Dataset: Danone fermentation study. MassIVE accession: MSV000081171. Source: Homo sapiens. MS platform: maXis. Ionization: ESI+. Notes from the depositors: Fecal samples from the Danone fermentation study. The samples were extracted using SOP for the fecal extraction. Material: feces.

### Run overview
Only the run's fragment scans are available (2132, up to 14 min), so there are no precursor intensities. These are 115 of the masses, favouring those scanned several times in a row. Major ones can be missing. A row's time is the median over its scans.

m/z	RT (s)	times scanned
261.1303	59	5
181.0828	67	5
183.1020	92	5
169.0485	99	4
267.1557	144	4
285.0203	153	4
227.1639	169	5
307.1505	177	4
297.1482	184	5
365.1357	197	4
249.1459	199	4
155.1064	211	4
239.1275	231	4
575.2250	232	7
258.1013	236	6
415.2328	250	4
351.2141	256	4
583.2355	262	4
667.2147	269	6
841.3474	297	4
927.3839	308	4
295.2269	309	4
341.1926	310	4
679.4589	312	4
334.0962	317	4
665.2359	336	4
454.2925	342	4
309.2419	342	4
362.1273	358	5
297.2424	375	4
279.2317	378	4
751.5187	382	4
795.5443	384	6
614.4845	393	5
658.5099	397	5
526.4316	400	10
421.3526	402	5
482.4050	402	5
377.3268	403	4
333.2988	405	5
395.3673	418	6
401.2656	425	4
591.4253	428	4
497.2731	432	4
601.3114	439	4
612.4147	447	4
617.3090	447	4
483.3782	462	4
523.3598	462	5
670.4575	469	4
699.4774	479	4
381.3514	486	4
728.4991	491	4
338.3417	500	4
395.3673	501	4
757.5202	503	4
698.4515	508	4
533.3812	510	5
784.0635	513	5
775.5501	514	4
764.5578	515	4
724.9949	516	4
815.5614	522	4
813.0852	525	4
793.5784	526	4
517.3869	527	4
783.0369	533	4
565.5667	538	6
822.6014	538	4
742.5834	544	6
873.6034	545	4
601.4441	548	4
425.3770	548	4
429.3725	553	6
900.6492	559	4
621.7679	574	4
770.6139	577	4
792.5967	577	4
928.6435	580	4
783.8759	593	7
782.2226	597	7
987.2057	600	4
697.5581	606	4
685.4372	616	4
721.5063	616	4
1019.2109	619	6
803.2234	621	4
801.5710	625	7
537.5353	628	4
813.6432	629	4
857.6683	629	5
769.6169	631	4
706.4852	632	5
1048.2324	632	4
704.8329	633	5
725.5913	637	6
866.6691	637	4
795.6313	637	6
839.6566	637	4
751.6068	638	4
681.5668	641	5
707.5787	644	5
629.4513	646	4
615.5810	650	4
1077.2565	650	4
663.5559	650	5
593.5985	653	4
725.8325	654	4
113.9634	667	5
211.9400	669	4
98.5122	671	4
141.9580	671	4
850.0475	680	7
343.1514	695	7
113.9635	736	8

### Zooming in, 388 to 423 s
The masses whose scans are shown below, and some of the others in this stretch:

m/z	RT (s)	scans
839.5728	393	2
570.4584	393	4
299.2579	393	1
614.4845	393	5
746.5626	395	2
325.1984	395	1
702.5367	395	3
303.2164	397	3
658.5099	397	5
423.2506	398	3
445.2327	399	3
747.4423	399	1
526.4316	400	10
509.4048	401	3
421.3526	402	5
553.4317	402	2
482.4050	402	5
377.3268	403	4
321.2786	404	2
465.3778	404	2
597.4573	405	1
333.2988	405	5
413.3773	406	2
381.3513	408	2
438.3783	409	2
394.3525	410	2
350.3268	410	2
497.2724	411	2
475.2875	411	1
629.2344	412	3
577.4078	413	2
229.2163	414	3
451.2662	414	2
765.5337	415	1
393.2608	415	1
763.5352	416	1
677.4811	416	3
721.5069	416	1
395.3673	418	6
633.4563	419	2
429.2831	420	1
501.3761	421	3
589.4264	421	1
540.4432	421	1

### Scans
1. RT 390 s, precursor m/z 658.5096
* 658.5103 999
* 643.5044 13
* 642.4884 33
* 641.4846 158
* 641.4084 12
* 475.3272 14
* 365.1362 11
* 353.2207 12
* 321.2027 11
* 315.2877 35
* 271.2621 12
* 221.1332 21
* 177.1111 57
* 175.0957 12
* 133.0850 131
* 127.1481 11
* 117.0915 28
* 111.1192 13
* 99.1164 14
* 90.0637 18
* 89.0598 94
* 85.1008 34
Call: Tentatively C13-Alcohol-10-ethoxylate, CCCCCCCCCCCCCOCCOCCOCCOCCOCCOCCOCCOCCOCCOCCO or a related isomer (C33H68O11, [M+NH4]+).
Assigned peaks:
  m/z 658.5103 C33H72NO11+ (precursor)
  m/z 641.4846 C33H69O11+ (NH3 lost)
  m/z 315.2877 C19H39O3+
  m/z 271.2621 C17H35O2+
  m/z 221.1332 C17H17+
  m/z 177.1111 C8H17O4+
  m/z 175.0957 C8H15O4+
  m/z 133.0850 C6H13O3+
  m/z 127.1481 C9H19+
  m/z 117.0915 C6H13O2+
  m/z 99.1164 C7H15+
  m/z 89.0598 C4H9O2+
  m/z 85.1008 C6H13+
Candidates for C33H68O11 [M+NH4]+, with the chance of each:
  40% C13-Alcohol-10-ethoxylate, CCCCCCCCCCCCCOCCOCCOCCOCCOCCOCCOCCOCCOCCOCCO
  7% CC(C)CCCCCCCCCCOCCOCCOCCOCCOCCOCCOCCOCCOCCOCCO
  53% something else

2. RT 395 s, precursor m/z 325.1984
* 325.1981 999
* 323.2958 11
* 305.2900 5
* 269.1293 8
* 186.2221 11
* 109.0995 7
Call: Ion formula C16H30NaO5+; adduct and structure open. This ion alone may not settle the call.

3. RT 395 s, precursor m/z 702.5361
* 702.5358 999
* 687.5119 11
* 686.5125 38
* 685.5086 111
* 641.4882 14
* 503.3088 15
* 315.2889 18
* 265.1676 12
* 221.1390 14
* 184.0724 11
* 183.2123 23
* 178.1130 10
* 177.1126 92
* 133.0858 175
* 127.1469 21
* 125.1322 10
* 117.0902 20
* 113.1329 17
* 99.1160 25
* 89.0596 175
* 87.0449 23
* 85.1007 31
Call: Tentatively CCCCCCCCCCCCCOCCOCCOCCOCCOCCOCCOCCOCCOCCOCCOCCO or a related isomer (C35H72O12, [M+NH4]+). Class: Organooxygen compounds.
Assigned peaks:
  m/z 702.5358 C35H76NO12+ (precursor)
  m/z 685.5086 C35H73O12+ (NH3 lost)
  m/z 315.2889 C19H39O3+
  m/z 221.1390 C10H21O5+
  m/z 177.1126 C8H17O4+
  m/z 133.0858 C6H13O3+
  m/z 125.1322 C9H17+
  m/z 117.0902 C6H13O2+
  m/z 113.1329 C8H17+
  m/z 99.1160 C7H15+
  m/z 89.0596 C4H9O2+
  m/z 85.1007 C6H13+
Candidates for C35H72O12 [M+NH4]+, with the chance of each:
  41% CCCCCCCCCCCCCOCCOCCOCCOCCOCCOCCOCCOCCOCCOCCOCCO
  7% CC(C)CCCCCCCCCCOCCOCCOCCOCCOCCOCCOCCOCCOCCOCCOCCO
  52% something else

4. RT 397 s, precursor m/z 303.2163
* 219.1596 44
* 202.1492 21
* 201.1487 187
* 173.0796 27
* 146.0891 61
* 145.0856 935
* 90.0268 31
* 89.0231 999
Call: [M+H]+ of C16H30O5, probably dibutyl 2-butoxybutanedioate, CCCCOC(=O)CC(OCCCC)C(=O)OCCCC.
Assigned peaks:
  m/z 219.1596 C11H23O4+ (C5H8O lost)
  m/z 201.1487 C11H21O3+
  m/z 145.0856 C7H13O3+
  m/z 89.0231 C3H5O3+
Candidates for C16H30O5 [M+H]+, with the chance of each:
  72% dibutyl 2-butoxybutanedioate, CCCCOC(=O)CC(OCCCC)C(=O)OCCCC
  3% bis(2-methylpropyl) 2-(2-methylpropoxy)butanedioate, CC(C)COC(=O)CC(OCC(C)C)C(=O)OCC(C)C
  25% something else

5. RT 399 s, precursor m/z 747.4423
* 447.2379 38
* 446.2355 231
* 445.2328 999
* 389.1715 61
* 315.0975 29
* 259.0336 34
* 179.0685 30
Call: Formula candidates: C40H63N2O11+ 0.09.

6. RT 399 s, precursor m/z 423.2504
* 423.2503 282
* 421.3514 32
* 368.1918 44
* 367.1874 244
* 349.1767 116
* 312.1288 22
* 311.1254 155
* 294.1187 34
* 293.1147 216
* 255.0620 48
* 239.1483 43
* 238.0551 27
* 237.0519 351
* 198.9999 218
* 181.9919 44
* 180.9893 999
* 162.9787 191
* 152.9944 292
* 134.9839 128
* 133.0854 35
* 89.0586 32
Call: [M+H]+ of C20H39O7P, probably dibutyl 2-dibutoxyphosphorylbutanedioate, CCCCOC(=O)CC(C(=O)OCCCC)P(=O)(OCCCC)OCCCC.
Assigned peaks:
  m/z 423.2503 C20H40O7P+ (precursor)
  m/z 367.1874 C16H32O7P+ (C4H8 lost)
  m/z 349.1767 C16H30O6P+ (C4H10O lost)
  m/z 311.1254 C12H24O7P+
  m/z 293.1147 C12H22O6P+
  m/z 255.0620 C8H16O7P+
  m/z 237.0519 C8H14O6P+
  m/z 198.9999 C4H8O7P+
  m/z 180.9893 C4H6O6P+
  m/z 162.9787 C4H4O5P+
  m/z 152.9944 C3H6O5P+
  m/z 134.9839 C3H4O4P+
Candidates for C20H39O7P [M+H]+, with the chance of each:
  76% dibutyl 2-dibutoxyphosphorylbutanedioate, CCCCOC(=O)CC(C(=O)OCCCC)P(=O)(OCCCC)OCCCC
  24% something else

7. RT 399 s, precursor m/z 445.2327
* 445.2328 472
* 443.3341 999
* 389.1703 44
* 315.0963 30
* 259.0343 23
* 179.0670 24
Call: Comes out with scan 6, and together they fit one molecule, C20H39O7P, as [M+H]+ there and [M+Na]+ here. So this ion is probably C20H39NaO7P+.

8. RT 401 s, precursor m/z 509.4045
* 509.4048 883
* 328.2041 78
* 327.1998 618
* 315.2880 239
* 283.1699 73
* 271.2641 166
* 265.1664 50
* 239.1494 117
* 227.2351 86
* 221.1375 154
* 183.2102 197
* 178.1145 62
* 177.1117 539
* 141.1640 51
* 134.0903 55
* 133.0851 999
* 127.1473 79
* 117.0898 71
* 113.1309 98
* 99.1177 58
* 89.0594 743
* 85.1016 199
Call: Likely formula C27H56O8 ([M+H]+, ion C27H57O8+).
Assigned peaks:
  m/z 509.4048 C27H57O8+ (precursor)
  m/z 327.1998 C14H31O8+
  m/z 315.2880 C19H39O3+
  m/z 271.2641 C17H35O2+
  m/z 239.1494 C10H23O6+
  m/z 183.2102 C13H27+
  m/z 141.1640 C10H21+
  m/z 127.1473 C9H19+
  m/z 99.1177 C7H15+
  m/z 85.1016 C6H13+
Candidates for C27H56O8 [M+H]+, with the chance of each:
  27% CCCCCCCCCCCCCOCCOCCOCCOCCOCCOCCOCCO
  11% CC(C)CCCCCCCCCCOCCOCCOCCOCCOCCOCCOCCO
  62% something else

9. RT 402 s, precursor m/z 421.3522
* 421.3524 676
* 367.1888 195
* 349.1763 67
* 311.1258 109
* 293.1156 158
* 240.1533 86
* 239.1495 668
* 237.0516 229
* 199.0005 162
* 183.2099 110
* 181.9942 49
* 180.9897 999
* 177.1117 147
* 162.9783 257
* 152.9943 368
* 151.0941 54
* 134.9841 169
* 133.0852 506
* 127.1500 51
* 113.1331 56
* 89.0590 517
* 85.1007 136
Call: Likely formula C23H48O6 ([M+H]+, ion C23H49O6+).

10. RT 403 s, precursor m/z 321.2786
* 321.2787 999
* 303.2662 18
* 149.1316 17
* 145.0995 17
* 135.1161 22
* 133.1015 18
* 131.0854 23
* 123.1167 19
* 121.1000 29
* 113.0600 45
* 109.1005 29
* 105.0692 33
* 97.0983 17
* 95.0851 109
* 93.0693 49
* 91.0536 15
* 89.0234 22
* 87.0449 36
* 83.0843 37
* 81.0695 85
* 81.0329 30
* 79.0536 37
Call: A weak lead: FA 21:3, C21H36O2, [M+H]+.
Assigned peaks:
  m/z 321.2787 C21H37O2+ (precursor)
  m/z 303.2662 C21H35O+ (H2O lost)
  m/z 149.1316 C11H17+
  m/z 135.1161 C10H15+
  m/z 133.1015 C10H13+
  m/z 131.0854 C10H11+
  m/z 123.1167 C9H15+
  m/z 113.0600 C6H9O2+
  m/z 109.1005 C8H13+
  m/z 105.0692 C8H9+
  m/z 95.0851 C7H11+
  m/z 93.0693 C7H9+
  m/z 91.0536 C7H7+
  m/z 87.0449 C4H7O2+
  m/z 81.0695 C6H9+
  m/z 81.0329 C5H5O+
  m/z 79.0536 C6H7+

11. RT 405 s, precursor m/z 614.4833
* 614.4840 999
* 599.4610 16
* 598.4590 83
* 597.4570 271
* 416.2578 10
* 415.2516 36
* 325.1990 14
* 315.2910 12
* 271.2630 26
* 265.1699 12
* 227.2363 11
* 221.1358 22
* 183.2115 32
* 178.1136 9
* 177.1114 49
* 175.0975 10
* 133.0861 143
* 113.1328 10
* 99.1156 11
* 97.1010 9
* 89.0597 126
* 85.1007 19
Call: Tentatively CCCCCCCCCCCCCOCCOCCOCCOCCOCCOCCOCCOCCOCCO or a related isomer (C31H64O10, [M+NH4]+). Class: Organooxygen compounds.
Assigned peaks:
  m/z 614.4840 C31H68NO10+ (precursor)
  m/z 597.4570 C31H65O10+ (NH3 lost)
  m/z 415.2516 C18H39O10+
  m/z 325.1990 C18H29O5+
  m/z 271.2630 C17H35O2+
  m/z 227.2363 C15H31O+
  m/z 183.2115 C13H27+
  m/z 177.1114 C8H17O4+
  m/z 133.0861 C6H13O3+
  m/z 89.0597 C4H9O2+
  m/z 85.1007 C6H13+
Candidates for C31H64O10 [M+NH4]+, with the chance of each:
  37% CCCCCCCCCCCCCOCCOCCOCCOCCOCCOCCOCCOCCOCCO
  6% CC(C)CCCCCCCCCCOCCOCCOCCOCCOCCOCCOCCOCCOCCO
  4% CCCCCCCCCCC(C)COCCOCCOCCOCCOCCOCCOCCOCCOCCO
  53% something else

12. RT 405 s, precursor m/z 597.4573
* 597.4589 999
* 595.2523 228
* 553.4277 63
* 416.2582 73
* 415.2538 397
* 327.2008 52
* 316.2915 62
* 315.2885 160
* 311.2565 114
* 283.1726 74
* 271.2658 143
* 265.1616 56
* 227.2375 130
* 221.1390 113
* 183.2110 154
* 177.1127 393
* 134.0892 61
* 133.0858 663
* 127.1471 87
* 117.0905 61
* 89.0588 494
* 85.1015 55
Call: Likely formula C31H64O10 ([M+H]+, ion C31H65O10+).
Assigned peaks:
  m/z 597.4589 C31H65O10+ (precursor)
  m/z 553.4277 C29H61O9+ (C2H4O lost)
  m/z 415.2538 C18H39O10+
  m/z 327.2008 C14H31O8+
  m/z 315.2885 C19H39O3+
  m/z 311.2565 C19H35O3+
  m/z 227.2375 C15H31O+
  m/z 221.1390 C10H21O5+
  m/z 183.2110 C13H27+
  m/z 177.1127 C8H17O4+
  m/z 133.0858 C6H13O3+
  m/z 127.1471 C9H19+
  m/z 117.0905 C6H13O2+
  m/z 89.0588 C4H9O2+
  m/z 85.1015 C6H13+
Candidates for C31H64O10 [M+H]+, with the chance of each:
  35% CCCCCCCCCCCCCOCCOCCOCCOCCOCCOCCOCCOCCOCCO
  4% CCCCCCCCCCC(C)COCCOCCOCCOCCOCCOCCOCCOCCOCCO
  4% CC(C)CCCCCCCCCCOCCOCCOCCOCCOCCOCCOCCOCCOCCO
  3% CCCCCCCC(CCCCC)OCCOCCOCCOCCOCCOCCOCCOCCOCCO
  54% something else

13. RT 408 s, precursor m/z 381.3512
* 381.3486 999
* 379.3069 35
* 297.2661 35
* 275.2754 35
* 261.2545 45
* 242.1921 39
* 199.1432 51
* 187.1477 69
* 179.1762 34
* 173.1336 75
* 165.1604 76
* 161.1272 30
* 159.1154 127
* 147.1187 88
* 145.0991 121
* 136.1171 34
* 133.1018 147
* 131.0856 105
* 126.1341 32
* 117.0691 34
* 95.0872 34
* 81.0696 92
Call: Ion formula probably C28H45+.

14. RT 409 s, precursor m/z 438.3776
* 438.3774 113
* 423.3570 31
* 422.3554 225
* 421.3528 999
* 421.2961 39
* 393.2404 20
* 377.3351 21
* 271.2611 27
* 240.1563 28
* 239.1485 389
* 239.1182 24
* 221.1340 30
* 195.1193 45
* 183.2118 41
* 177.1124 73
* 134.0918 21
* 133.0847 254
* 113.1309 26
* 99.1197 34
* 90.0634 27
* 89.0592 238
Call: Likely formula C23H48O6 ([M+NH4]+, ion C23H52NO6+). Class: Organooxygen compounds. This scan alone may not settle the call.
Assigned peaks:
  m/z 438.3774 C23H52NO6+ (precursor)
  m/z 421.3528 C23H49O6+ (NH3 lost)
  m/z 239.1485 C10H23O6+
Candidates for C23H48O6 [M+NH4]+, with the chance of each:
  34% 2-[2-[2-[2-(2-tridecoxyethoxy)ethoxy]ethoxy]ethoxy]ethanol, CCCCCCCCCCCCCOCCOCCOCCOCCOCCO
  3% CCCCCCCCCCC(C)COCCOCCOCCOCCOCCO (in silico)
  63% something else

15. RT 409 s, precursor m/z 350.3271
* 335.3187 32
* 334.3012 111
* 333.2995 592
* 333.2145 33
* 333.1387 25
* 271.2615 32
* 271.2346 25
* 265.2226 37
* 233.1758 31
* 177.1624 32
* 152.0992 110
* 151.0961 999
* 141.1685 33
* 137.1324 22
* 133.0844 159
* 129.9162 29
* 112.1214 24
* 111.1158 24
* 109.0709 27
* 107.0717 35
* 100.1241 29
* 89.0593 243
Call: Likely formula C19H40O4 ([M+NH4]+, ion C19H44NO4+). Class: Organooxygen compounds. This scan alone may not settle the call.
Assigned peaks:
  m/z 333.2995 C19H41O4+ (NH3 lost)
  m/z 151.0961 C6H15O4+
Candidates for C19H40O4 [M+NH4]+, with the chance of each:
  40% 2-[2-(2-tridecoxyethoxy)ethoxy]ethanol, CCCCCCCCCCCCCOCCOCCOCCO
  6% 2-[2-[2-(11-methyldodecoxy)ethoxy]ethoxy]ethanol, CC(C)CCCCCCCCCCOCCOCCOCCO
  54% something else

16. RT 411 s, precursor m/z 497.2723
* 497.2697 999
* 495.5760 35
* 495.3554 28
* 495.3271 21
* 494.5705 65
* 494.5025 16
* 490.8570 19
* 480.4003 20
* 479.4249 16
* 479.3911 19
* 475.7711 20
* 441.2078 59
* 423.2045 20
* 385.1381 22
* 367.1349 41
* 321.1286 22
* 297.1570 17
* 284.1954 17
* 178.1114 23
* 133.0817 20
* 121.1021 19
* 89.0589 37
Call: Ion formula probably C28H42NaO4S+. This scan alone may not settle the call.

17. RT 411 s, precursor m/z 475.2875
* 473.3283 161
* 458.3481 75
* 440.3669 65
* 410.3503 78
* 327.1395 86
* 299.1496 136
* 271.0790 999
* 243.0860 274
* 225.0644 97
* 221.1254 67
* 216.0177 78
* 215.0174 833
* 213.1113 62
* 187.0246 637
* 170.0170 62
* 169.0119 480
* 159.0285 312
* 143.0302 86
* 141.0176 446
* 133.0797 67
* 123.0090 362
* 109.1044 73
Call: Ion formula probably C24H43O9+. This scan alone may not settle the call.

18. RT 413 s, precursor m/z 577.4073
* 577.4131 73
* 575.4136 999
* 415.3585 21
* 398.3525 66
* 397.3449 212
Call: Ion formula probably C34H57O7+. This scan alone may not settle the call. Some main peaks are unassigned, so the spectrum may be mixed.

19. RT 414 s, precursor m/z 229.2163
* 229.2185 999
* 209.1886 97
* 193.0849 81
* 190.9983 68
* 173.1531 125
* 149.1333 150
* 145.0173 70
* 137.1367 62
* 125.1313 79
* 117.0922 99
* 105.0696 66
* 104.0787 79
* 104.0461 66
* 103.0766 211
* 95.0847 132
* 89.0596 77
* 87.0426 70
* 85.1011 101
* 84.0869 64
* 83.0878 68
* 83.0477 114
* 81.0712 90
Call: Mass differences fit C4H8 to 173.1531. Low-mass fragments fit 89.0596 C4H9O2+, 85.1011 C6H13+.

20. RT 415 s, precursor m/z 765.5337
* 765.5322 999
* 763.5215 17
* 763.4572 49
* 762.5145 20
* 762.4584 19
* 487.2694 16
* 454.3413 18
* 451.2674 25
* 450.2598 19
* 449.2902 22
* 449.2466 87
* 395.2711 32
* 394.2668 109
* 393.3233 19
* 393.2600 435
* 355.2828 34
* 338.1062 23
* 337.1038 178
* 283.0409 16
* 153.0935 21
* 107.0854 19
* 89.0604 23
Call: Ion formula probably C38H78NaO13+. This ion alone may not settle the call.
Assigned peaks:
  m/z 765.5322 C38H78NaO13+ (precursor)
  m/z 107.0854 C8H11+
  m/z 89.0604 C4H9O2+

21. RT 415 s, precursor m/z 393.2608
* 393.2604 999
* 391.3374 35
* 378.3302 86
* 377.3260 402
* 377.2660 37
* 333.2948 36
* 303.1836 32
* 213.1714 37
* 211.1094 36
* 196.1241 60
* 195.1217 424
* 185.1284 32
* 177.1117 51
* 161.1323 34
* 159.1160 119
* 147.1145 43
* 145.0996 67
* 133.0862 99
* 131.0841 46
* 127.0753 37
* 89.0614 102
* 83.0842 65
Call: Ion formula probably C23H37O5+. This scan alone may not settle the call.

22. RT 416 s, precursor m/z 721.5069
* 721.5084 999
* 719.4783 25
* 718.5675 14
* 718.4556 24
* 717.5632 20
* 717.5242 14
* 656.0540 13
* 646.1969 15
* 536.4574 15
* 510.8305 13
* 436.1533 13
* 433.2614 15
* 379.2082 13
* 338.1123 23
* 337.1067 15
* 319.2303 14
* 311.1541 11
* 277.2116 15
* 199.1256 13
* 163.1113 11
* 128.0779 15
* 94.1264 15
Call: Ion formula probably C36H74NaO12+. This ion alone may not settle the call.

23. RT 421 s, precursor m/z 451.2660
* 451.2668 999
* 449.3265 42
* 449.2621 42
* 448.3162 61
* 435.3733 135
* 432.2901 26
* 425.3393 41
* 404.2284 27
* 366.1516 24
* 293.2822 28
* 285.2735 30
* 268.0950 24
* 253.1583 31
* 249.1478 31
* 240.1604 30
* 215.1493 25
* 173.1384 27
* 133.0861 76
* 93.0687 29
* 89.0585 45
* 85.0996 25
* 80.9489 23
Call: Ion formula probably C23H40NaO7+. This ion alone may not settle the call.

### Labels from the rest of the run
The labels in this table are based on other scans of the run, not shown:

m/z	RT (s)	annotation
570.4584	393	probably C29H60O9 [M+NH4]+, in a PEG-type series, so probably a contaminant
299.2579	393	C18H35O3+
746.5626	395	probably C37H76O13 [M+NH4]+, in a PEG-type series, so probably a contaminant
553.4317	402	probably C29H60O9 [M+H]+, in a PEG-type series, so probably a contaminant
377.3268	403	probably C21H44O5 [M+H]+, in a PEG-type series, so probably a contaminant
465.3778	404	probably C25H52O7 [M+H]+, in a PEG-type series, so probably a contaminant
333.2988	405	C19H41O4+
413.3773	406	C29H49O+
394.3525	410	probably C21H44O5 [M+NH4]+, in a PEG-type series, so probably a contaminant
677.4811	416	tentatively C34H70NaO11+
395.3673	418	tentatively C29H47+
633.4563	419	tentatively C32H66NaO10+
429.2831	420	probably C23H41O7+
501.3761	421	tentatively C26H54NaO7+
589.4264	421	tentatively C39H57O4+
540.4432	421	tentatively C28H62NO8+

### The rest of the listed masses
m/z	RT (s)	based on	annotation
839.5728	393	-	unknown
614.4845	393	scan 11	tentatively CCCCCCCCCCCCCOCCOCCOCCOCCOCCOCCOCCOCCOCCO or an isomer, C31H64O10 [M+NH4]+, usually a lab contaminant
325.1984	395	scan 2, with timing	probably [M+Na]+ of the molecule that gives 303.2164 (likely dibutyl 2-butoxybutanedioate), usually a lab contaminant
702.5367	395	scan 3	tentatively CCCCCCCCCCCCCOCCOCCOCCOCCOCCOCCOCCOCCOCCOCCOCCO or an isomer, C35H72O12 [M+NH4]+, usually a lab contaminant
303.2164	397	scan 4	likely dibutyl 2-butoxybutanedioate, C16H30O5 [M+H]+, usually a lab contaminant
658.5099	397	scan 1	tentatively C13-Alcohol-10-ethoxylate or an isomer, C33H68O11 [M+NH4]+, usually a lab contaminant
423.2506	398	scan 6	likely dibutyl 2-dibutoxyphosphorylbutanedioate, C20H39O7P [M+H]+, usually a lab contaminant
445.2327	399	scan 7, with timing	probably [M+Na]+ of the molecule that gives 423.2506 (likely dibutyl 2-dibutoxyphosphorylbutanedioate), usually a lab contaminant
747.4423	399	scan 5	unknown
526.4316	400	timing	probably [M+NH4]+ of the molecule that gives 509.4048 (C27H56O8), in a PEG-type series, so probably a contaminant
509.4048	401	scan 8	probably C27H56O8 [M+H]+, in a PEG-type series, so probably a contaminant
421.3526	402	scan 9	probably C23H48O6 [M+H]+, in a PEG-type series, so probably a contaminant
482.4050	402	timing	probably [M+NH4]+ of the molecule that gives 465.3778 (C25H52O7), in a PEG-type series, so probably a contaminant
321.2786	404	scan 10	tentatively FA 21:3, C21H36O2 [M+H]+
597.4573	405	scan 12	probably C31H64O10 [M+H]+, in a PEG-type series, so probably a contaminant
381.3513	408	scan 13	tentatively C28H45+
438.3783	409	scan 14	probably C23H48O6 [M+NH4]+, in a PEG-type series, so probably a contaminant
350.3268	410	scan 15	probably C19H40O4 [M+NH4]+, in a PEG-type series, so probably a contaminant
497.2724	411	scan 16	tentatively C28H42NaO4S+
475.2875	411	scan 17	tentatively C24H43O9+
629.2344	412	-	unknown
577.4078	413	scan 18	tentatively C34H57O7+ (the spectrum may be mixed)
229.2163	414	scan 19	unknown
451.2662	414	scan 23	tentatively C23H40NaO7+
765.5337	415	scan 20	tentatively C38H78NaO13+
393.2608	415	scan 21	tentatively C23H37O5+
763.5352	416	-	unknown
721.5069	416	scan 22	tentatively C36H74NaO12+

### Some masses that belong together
- At 397 s, 2 masses probably come from one molecule, likely dibutyl 2-butoxybutanedioate (C16H30O5), usually a lab contaminant: 303.2164 [M+H]+ and 325.1984 [M+Na]+.
- At 398 s, 2 masses probably come from one molecule, likely dibutyl 2-dibutoxyphosphorylbutanedioate (C20H39O7P), usually a lab contaminant: 423.2506 [M+H]+ and 445.2327 [M+Na]+.
- At 401 s, 2 masses probably come from one molecule, C27H56O8, in a PEG-type series, so probably a contaminant: 509.4048 [M+H]+ and 526.4316 [M+NH4]+.
- At 404 s, 2 masses probably come from one molecule, C25H52O7, in a PEG-type series, so probably a contaminant: 465.3778 [M+H]+ and 482.4050 [M+NH4]+.